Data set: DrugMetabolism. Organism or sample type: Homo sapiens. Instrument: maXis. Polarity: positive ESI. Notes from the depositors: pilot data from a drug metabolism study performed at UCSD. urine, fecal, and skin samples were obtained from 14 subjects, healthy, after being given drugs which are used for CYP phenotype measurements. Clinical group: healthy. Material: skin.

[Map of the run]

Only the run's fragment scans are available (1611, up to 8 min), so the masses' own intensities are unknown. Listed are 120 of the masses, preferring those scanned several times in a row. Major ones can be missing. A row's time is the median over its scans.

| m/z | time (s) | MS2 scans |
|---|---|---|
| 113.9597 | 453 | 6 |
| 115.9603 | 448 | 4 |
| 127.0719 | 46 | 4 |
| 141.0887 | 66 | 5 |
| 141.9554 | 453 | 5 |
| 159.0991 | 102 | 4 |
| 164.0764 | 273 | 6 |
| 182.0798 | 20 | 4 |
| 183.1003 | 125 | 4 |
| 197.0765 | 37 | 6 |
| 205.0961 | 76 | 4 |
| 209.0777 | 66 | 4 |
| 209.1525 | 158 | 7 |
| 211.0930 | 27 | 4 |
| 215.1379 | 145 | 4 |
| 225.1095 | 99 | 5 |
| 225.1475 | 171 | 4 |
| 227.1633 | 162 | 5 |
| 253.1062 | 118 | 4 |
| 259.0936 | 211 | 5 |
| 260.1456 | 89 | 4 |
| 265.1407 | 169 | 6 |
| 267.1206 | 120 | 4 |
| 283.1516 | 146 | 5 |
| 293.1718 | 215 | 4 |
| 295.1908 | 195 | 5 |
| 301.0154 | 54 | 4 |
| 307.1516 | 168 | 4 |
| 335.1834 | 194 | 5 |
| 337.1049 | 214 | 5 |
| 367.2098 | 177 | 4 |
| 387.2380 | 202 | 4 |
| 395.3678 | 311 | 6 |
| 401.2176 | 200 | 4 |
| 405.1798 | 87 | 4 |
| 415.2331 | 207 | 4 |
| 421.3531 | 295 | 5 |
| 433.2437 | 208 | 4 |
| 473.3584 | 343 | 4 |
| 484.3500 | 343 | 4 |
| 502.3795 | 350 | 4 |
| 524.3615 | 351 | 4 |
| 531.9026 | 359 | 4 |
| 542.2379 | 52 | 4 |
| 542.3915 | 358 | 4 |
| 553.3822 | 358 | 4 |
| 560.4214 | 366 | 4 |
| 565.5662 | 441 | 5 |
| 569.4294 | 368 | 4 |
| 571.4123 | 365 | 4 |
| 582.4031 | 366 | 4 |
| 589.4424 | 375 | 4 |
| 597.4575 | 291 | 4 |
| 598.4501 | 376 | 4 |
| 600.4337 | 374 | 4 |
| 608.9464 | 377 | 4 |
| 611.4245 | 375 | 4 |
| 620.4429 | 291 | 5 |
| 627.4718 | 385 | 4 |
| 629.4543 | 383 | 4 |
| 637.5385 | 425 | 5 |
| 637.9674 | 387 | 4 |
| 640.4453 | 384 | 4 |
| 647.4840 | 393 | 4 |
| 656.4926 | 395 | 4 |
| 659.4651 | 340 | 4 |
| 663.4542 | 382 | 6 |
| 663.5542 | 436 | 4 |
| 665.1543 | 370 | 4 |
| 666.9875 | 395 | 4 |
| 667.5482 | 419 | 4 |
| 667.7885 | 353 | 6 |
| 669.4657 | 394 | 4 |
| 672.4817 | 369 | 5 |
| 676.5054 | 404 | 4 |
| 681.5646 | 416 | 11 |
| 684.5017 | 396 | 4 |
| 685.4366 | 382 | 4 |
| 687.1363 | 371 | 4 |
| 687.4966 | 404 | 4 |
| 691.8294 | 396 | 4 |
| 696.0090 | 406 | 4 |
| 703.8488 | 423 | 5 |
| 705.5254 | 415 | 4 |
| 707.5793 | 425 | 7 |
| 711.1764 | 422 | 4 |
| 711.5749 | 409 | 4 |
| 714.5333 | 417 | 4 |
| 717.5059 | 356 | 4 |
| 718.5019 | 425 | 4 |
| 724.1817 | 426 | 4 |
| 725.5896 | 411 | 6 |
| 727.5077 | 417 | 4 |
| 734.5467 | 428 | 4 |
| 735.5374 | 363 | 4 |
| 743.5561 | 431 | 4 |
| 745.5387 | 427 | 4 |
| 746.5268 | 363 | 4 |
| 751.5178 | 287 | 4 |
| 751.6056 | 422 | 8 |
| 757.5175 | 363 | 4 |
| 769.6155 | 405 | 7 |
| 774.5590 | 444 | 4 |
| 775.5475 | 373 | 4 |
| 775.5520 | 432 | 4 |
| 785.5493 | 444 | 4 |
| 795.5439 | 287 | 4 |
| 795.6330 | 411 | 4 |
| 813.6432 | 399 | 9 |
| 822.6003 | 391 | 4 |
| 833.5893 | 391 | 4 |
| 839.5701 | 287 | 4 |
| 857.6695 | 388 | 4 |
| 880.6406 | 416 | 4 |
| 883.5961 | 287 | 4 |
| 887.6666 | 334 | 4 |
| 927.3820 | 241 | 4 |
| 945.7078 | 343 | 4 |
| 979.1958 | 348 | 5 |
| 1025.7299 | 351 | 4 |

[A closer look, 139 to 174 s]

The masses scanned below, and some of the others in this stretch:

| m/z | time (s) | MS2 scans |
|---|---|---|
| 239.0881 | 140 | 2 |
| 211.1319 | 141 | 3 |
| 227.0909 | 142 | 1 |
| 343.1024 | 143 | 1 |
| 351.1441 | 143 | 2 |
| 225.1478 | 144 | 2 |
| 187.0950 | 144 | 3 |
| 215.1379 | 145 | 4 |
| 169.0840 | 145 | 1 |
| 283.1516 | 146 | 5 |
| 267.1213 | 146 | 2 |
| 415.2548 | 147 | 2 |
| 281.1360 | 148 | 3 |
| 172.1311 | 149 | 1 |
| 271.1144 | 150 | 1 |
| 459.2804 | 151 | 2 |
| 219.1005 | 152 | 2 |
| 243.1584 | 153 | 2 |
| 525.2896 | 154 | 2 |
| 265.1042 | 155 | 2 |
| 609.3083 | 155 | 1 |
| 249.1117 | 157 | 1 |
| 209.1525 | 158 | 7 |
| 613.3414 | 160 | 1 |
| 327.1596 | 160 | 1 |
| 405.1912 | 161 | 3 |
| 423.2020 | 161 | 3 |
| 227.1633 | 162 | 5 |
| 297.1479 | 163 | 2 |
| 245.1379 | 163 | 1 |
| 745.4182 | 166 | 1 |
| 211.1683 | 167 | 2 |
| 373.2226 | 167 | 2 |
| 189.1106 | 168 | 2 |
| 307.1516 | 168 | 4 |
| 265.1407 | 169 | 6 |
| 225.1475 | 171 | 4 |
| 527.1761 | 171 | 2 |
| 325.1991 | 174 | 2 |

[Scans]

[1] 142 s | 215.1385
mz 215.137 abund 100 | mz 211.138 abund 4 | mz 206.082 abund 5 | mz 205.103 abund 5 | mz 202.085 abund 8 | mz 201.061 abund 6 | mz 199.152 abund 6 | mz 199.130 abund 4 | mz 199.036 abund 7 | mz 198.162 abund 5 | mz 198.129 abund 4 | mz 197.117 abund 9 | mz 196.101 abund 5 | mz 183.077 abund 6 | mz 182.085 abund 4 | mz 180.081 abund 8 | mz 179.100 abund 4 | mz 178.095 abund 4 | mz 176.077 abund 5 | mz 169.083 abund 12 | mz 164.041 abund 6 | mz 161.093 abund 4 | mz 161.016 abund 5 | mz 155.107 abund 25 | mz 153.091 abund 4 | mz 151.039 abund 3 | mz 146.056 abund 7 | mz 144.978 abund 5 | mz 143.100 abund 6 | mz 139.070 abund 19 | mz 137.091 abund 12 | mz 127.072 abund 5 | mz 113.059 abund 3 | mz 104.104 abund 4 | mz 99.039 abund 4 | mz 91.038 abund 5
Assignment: Tentative composition C10H19N2O3+. This scan alone may not settle the call.

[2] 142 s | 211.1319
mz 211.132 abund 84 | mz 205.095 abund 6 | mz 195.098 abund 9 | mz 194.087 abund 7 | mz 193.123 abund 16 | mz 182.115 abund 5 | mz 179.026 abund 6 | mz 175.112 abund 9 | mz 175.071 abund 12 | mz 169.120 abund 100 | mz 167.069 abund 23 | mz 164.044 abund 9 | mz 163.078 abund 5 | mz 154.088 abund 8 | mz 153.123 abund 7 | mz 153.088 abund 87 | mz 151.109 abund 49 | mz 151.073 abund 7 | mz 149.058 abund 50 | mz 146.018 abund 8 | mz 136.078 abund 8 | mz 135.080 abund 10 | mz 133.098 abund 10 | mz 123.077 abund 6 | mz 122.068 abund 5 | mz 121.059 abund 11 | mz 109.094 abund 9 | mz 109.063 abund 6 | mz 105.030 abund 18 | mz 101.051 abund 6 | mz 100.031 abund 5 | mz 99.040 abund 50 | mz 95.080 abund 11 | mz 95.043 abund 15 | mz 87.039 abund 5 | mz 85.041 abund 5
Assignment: Tentative composition C12H19O3+.

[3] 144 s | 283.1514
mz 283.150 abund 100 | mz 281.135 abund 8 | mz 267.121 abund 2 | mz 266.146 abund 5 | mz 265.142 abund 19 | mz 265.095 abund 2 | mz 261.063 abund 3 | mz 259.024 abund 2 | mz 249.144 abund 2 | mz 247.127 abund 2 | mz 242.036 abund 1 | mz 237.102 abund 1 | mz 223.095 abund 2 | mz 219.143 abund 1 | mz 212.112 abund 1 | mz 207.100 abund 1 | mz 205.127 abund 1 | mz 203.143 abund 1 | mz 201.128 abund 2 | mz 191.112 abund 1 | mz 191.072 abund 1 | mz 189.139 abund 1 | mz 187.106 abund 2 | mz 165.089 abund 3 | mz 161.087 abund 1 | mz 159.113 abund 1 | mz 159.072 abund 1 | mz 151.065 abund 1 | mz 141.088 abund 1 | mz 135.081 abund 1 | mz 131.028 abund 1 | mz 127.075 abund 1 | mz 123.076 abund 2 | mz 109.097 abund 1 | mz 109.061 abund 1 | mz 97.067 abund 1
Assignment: Tentative composition C15H23O5+. Another ion of the same compound would help confirm this.
Assigned peaks: 283.150 precursor; 267.121 C14H19O5+ (CH4 lost); 265.142 C15H21O4+ (H2O lost); 223.095 C12H15O4+ (C3H8O lost); 207.100 C12H15O3+ (C3H8O2 lost); 203.143 C14H19O+ (CH4O4 lost); 201.128 C14H17O+; 165.089 C10H13O2+; 135.081 C9H11O+; 127.075 C7H11O2+

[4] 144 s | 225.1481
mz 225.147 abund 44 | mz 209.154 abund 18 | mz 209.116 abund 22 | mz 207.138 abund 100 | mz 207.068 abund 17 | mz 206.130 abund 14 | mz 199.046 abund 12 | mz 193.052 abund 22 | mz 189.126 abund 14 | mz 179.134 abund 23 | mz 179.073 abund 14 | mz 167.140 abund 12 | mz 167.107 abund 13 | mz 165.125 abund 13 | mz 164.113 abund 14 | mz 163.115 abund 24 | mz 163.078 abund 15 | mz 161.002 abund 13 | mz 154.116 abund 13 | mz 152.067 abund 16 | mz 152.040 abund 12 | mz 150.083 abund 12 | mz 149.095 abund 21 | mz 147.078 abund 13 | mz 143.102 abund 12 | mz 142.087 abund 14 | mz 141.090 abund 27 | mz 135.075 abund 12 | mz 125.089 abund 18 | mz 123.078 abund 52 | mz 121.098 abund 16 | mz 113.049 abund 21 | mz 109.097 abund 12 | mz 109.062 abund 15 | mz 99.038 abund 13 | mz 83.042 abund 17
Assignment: Tentative composition C13H21O3+.

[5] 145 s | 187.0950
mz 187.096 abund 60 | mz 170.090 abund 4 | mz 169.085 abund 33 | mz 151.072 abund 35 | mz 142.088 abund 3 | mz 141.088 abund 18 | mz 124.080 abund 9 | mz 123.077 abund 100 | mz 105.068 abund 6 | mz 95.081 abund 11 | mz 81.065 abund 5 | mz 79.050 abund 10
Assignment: The ion is C9H15O4+. This scan alone may not settle the call.

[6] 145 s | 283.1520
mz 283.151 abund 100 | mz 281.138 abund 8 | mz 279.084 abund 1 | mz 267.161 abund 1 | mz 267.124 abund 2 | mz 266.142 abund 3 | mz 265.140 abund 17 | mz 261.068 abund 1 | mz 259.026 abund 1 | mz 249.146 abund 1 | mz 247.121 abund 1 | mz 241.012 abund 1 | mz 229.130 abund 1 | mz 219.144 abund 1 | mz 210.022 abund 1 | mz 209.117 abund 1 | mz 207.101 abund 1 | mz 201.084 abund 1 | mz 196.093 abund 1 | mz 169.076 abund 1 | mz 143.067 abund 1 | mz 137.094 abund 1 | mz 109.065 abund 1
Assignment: Tentative composition C15H23O5+. This scan alone may not settle the call.
Assigned peaks: 283.151 precursor; 267.124 C14H19O5+ (CH4 lost); 265.140 C15H21O4+ (H2O lost); 209.117 C12H17O3+ (C3H6O2 lost)
Structure candidates for C15H22O5 [M+H]+, most likely first: artemisinin, CC1CCC2C(C)C(=O)OC3OC4(C)CCC1C32OO4: 11%; 11-O-debenzoyltashironin, CC1CCC2(O)C13CC(=O)C1(C)C(O)(OCC21C)C3O: 5%; C=C1C(O)OC2OC3(C)CCC4C(C)CCC1C24OO3: 4%; none of these: 80%

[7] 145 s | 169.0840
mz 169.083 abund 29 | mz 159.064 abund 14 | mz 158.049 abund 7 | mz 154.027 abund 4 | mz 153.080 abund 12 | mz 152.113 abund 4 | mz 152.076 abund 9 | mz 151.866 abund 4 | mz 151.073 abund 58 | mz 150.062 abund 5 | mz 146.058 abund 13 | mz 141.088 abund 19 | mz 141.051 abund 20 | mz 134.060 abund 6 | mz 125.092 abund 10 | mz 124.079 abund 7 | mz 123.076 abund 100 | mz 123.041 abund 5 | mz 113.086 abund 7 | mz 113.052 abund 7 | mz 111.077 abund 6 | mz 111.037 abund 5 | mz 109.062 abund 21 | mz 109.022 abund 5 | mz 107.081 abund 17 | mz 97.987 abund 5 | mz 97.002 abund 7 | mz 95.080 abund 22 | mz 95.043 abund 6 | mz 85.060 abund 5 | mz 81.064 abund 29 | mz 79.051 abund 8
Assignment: Tentative composition C9H13O3+. Another ion of the same compound would help confirm this.

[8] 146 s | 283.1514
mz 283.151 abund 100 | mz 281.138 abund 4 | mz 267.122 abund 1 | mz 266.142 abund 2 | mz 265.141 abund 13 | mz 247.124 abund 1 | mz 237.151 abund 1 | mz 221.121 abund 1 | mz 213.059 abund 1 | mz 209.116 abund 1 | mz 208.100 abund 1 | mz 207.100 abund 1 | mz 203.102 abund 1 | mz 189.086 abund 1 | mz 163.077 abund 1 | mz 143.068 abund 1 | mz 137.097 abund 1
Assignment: Tentative composition C15H23O5+. This scan alone may not settle the call.
Assigned peaks: 283.151 precursor; 267.122 C14H19O5+ (CH4 lost); 265.141 C15H21O4+ (H2O lost); 209.116 C12H17O3+ (C3H6O2 lost); 207.100 C12H15O3+ (C3H8O2 lost); 137.097 C9H13O+
Structure candidates for C15H22O5 [M+H]+, most likely first: artemisinin, CC1CCC2C(C)C(=O)OC3OC4(C)CCC1C32OO4: 11%; 11-O-debenzoyltashironin, CC1CCC2(O)C13CC(=O)C1(C)C(O)(OCC21C)C3O: 5%; C=C1C(O)OC2OC3(C)CCC4C(C)CCC1C24OO3: 4%; none of these: 80%

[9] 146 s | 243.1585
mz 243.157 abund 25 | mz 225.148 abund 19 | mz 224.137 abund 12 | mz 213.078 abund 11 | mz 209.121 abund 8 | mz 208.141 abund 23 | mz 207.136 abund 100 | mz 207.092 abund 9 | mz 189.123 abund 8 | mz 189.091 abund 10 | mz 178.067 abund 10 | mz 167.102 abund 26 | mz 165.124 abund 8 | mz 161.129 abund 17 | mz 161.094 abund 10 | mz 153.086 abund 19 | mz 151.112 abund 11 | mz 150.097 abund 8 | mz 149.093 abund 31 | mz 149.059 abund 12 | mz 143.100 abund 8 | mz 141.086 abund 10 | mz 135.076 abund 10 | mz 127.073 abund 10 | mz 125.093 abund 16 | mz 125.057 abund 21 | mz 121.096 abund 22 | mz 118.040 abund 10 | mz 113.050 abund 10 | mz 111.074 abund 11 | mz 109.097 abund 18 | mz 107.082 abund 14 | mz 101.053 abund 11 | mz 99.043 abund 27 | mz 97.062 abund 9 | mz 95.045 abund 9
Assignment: Tentative composition C13H23O4+. Some main peaks are unassigned, so the spectrum may be mixed.

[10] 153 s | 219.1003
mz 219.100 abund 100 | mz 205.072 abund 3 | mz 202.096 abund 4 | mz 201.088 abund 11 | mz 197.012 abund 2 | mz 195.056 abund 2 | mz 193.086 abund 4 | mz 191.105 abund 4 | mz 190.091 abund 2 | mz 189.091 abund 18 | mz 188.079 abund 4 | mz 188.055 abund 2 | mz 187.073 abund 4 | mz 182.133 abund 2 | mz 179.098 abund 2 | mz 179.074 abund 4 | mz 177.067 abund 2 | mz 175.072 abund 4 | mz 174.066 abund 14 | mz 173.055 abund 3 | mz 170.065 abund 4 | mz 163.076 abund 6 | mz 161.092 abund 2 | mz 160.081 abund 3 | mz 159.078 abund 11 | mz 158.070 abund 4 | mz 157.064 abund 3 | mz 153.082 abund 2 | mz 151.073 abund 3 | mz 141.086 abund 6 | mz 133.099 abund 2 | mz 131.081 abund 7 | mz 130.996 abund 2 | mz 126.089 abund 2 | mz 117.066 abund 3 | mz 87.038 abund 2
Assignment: Tentative composition C13H15O3+.
Assigned peaks: 219.100 precursor; 201.088 C13H13O2+ (H2O lost); 193.086 C11H13O3+ (C2H2 lost); 191.105 C12H15O2+ (CO lost); 189.091 C12H13O2+ (CH2O lost); 187.073 C12H11O2+ (CH4O lost); 163.076 C10H11O2+ (C3H4O lost); 159.078 C11H11O+ (C2H4O2 lost); 157.064 C11H9O+ (C2H6O2 lost); 151.073 C9H11O2+ (C4H4O lost)

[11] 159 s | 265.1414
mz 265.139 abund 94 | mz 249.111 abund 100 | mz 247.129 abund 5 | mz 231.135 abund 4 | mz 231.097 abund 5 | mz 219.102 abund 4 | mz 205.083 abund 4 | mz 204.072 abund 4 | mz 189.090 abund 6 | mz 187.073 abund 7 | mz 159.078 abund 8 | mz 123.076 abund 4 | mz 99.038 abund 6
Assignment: Ranked ion formulas (unconfirmed): C15H21O4+ 0.77; C13H22NaO4+ 0.08. If C15H21O4+: peaks explained: 249.111 C14H17O4+, 247.129 C15H19O3+, 205.083 C12H13O3+, 189.090 C12H13O2+, 187.073 C12H11O2+. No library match.

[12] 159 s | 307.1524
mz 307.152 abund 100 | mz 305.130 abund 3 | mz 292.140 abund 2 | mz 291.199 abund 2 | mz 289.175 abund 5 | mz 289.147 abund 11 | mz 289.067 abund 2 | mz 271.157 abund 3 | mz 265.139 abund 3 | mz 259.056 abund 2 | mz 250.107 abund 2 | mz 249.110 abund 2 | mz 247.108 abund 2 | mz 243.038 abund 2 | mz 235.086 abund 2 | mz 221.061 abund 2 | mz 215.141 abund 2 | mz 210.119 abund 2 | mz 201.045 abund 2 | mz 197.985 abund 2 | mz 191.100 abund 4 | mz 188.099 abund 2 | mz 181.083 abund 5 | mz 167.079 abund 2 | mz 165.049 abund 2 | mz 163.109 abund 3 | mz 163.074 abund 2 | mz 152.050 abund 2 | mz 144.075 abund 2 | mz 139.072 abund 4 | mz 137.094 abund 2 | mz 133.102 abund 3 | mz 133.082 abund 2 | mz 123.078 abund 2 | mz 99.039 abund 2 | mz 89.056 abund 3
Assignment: Tentative composition C17H23O5+. This scan alone may not settle the call.

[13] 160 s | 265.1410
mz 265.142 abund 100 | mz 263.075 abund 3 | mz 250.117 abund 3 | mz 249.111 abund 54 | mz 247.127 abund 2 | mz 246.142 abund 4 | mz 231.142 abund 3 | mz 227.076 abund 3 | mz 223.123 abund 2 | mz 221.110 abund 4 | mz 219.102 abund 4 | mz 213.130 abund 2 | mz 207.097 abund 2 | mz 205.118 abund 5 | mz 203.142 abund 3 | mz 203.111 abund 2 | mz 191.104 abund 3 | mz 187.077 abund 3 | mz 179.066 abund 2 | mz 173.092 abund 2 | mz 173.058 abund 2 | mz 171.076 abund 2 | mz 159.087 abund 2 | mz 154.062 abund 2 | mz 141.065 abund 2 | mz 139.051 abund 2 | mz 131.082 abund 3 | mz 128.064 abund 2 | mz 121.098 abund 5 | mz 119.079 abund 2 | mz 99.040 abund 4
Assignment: The ion is C15H21O4+. This scan alone may not settle the call.
Assigned peaks: 265.142 precursor; 249.111 C14H17O4+ (CH4 lost); 219.102 C13H15O3+ (C2H6O lost); 203.142 C14H19O+ (CH2O3 lost); 191.104 C12H15O2+ (C3H6O2 lost)
Structure candidates for C15H20O4 [M+H]+, most likely first: Michelenolide, C=C1C(=O)OC2C1CCC1(C)OC1CCC1(C)OC21: 15%; 11,13-Dehydroeriolin, C=C1C(=O)OC2CC3(C)OC3CCC3(C)OC3CC12: 5%; none of these: 80%

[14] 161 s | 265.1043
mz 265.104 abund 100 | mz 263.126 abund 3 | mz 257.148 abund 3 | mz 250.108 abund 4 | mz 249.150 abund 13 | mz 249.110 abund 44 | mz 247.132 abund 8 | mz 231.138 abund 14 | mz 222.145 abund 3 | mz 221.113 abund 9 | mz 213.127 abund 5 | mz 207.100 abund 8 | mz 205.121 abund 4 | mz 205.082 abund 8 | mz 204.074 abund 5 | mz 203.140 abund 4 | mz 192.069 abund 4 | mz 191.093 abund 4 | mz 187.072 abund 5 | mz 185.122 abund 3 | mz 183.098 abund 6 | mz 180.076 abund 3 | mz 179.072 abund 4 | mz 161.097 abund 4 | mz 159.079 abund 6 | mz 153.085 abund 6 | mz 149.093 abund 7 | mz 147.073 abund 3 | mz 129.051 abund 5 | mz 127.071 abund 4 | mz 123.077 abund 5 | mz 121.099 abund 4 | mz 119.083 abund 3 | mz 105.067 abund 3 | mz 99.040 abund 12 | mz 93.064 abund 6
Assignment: Tentative composition C12H18NaO5+.

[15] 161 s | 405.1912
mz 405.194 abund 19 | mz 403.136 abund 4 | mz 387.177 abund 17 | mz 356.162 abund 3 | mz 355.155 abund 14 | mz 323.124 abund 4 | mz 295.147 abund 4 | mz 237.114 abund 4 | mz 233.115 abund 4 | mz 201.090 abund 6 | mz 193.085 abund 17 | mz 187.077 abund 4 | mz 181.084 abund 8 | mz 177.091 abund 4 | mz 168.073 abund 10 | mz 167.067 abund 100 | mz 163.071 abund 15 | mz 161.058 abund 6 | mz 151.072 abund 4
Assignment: The ion is C22H29O7+. This scan alone may not settle the call. Some main peaks are unassigned, so the spectrum may be mixed.

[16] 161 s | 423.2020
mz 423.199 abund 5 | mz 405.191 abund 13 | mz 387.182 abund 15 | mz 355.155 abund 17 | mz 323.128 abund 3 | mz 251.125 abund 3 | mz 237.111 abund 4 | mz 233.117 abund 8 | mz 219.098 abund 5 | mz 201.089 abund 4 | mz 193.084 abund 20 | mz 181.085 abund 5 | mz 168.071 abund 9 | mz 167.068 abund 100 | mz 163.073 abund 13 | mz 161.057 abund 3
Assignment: The ion is C22H31O8+. Some main peaks are unassigned, so the spectrum may be mixed.

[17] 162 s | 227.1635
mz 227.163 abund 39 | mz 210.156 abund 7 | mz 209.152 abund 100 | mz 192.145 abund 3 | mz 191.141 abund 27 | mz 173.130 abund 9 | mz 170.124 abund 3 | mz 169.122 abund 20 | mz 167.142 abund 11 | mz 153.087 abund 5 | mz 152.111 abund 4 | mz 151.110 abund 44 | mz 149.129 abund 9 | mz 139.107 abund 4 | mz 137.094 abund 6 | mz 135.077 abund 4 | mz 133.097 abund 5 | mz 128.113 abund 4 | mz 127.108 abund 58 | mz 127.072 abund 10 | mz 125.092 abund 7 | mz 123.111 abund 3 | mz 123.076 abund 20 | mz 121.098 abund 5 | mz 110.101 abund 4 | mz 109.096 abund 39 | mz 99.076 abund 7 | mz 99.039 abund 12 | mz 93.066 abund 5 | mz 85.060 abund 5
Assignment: C13H23O3+; most likely C13H22O3 as [M+H]+. No structure assigned. This scan alone may not settle the call.
Assigned peaks: 227.163 precursor; 209.152 C13H21O2+ (H2O lost); 191.141 C13H19O+ (2 H2O lost); 173.130 C13H17+ (3 H2O lost); 169.122 C10H17O2+ (C3H6O lost); 167.142 C11H19O+ (C2H4O2 lost); 151.110 C10H15O+ (C3H8O2 lost)

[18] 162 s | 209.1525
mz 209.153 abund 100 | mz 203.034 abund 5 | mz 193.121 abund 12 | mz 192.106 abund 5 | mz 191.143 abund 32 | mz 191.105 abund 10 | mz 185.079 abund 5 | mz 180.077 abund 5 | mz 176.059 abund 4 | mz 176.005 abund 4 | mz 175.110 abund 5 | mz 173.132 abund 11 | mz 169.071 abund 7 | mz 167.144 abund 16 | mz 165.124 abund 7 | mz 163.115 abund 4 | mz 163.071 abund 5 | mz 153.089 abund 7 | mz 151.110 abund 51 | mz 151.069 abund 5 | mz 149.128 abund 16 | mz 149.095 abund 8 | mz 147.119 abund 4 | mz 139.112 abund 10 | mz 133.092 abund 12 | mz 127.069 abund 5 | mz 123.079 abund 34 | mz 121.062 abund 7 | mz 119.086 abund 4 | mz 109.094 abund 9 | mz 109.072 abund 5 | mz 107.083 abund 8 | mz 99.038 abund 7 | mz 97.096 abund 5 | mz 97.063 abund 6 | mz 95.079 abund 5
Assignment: Elutes with scan 17, and together they fit one molecule, C13H22O3, as [M+H]+ there and [M+H-H2O]+ here. So this ion is probably C13H21O2+.
Assigned peaks: 209.153 precursor; 193.121 C12H17O2+ (CH4 lost); 191.143 C13H19O+ (H2O lost); 175.110 C12H15O+; 173.132 C13H17+ (2 H2O lost); 153.089 C9H13O2+ (C4H8 lost); 151.110 C10H15O+ (C3H6O lost); 149.095 C10H13O+ (C3H8O lost); 139.112 C9H15O+ (C4H6O lost); 123.079 C8H11O+ (C5H10O lost); 119.086 C9H11+ (C4H10O2 lost); 107.083 C8H11+; 97.063 C6H9O+

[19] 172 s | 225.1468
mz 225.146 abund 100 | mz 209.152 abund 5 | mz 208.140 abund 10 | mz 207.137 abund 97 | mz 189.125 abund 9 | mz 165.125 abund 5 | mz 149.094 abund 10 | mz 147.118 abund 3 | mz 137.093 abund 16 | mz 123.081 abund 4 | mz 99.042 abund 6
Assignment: C13H21O3+; most likely C13H20O3 as [M+H]+. No structure assigned.
Assigned peaks: 225.146 precursor; 207.137 C13H19O2+ (H2O lost); 189.125 C13H17O+ (2 H2O lost); 149.094 C10H13O+ (C3H8O2 lost); 123.081 C8H11O+; 99.042 C5H7O2+

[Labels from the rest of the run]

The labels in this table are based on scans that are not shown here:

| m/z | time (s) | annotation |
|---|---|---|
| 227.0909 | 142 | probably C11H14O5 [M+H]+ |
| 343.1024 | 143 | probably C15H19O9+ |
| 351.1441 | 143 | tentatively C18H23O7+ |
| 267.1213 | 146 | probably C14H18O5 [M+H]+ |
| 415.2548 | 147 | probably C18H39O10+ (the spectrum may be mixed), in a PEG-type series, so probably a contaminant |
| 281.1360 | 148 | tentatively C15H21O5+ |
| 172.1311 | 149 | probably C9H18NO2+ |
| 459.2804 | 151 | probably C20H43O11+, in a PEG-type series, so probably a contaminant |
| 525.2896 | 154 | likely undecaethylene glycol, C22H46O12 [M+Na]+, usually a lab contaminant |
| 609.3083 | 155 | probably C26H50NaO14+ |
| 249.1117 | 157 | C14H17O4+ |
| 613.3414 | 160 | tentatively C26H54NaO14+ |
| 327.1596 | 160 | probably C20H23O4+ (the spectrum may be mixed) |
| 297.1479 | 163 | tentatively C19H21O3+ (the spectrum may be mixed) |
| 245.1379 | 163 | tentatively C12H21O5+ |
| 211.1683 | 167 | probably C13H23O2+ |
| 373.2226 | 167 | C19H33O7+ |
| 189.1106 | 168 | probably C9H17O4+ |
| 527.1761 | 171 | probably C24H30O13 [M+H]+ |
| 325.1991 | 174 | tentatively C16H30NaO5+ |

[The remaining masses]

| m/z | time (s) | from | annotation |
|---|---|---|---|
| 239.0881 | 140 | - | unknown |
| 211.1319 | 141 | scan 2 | tentatively C12H19O3+ |
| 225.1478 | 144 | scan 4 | tentatively C13H21O3+ |
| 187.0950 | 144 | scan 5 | probably C9H15O4+ |
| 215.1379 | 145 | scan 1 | tentatively C10H19N2O3+ |
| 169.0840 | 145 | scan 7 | tentatively C9H13O3+ |
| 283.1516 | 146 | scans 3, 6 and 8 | tentatively C15H23O5+ |
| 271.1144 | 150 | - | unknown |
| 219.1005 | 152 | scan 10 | tentatively C13H15O3+ |
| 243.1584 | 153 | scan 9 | tentatively C13H23O4+ (the spectrum may be mixed) |
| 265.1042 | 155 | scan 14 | tentatively C12H18NaO5+ |
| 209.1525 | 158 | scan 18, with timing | probably [M+H-H2O]+ of the molecule that gives 227.1633 (C13H22O3) |
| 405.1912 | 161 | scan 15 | probably C22H29O7+ (the spectrum may be mixed) |
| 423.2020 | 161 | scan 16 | probably C22H31O8+ (the spectrum may be mixed) |
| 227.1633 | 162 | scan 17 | probably C13H22O3 [M+H]+ |
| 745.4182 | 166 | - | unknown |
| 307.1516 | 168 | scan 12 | tentatively C17H23O5+ |
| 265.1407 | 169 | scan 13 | probably C15H21O4+ |
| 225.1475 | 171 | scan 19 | probably C13H20O3 [M+H]+ |

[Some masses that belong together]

- At 162 s, 2 masses probably come from one molecule, C13H22O3: 227.1633 [M+H]+ and 209.1525 [M+H-H2O]+.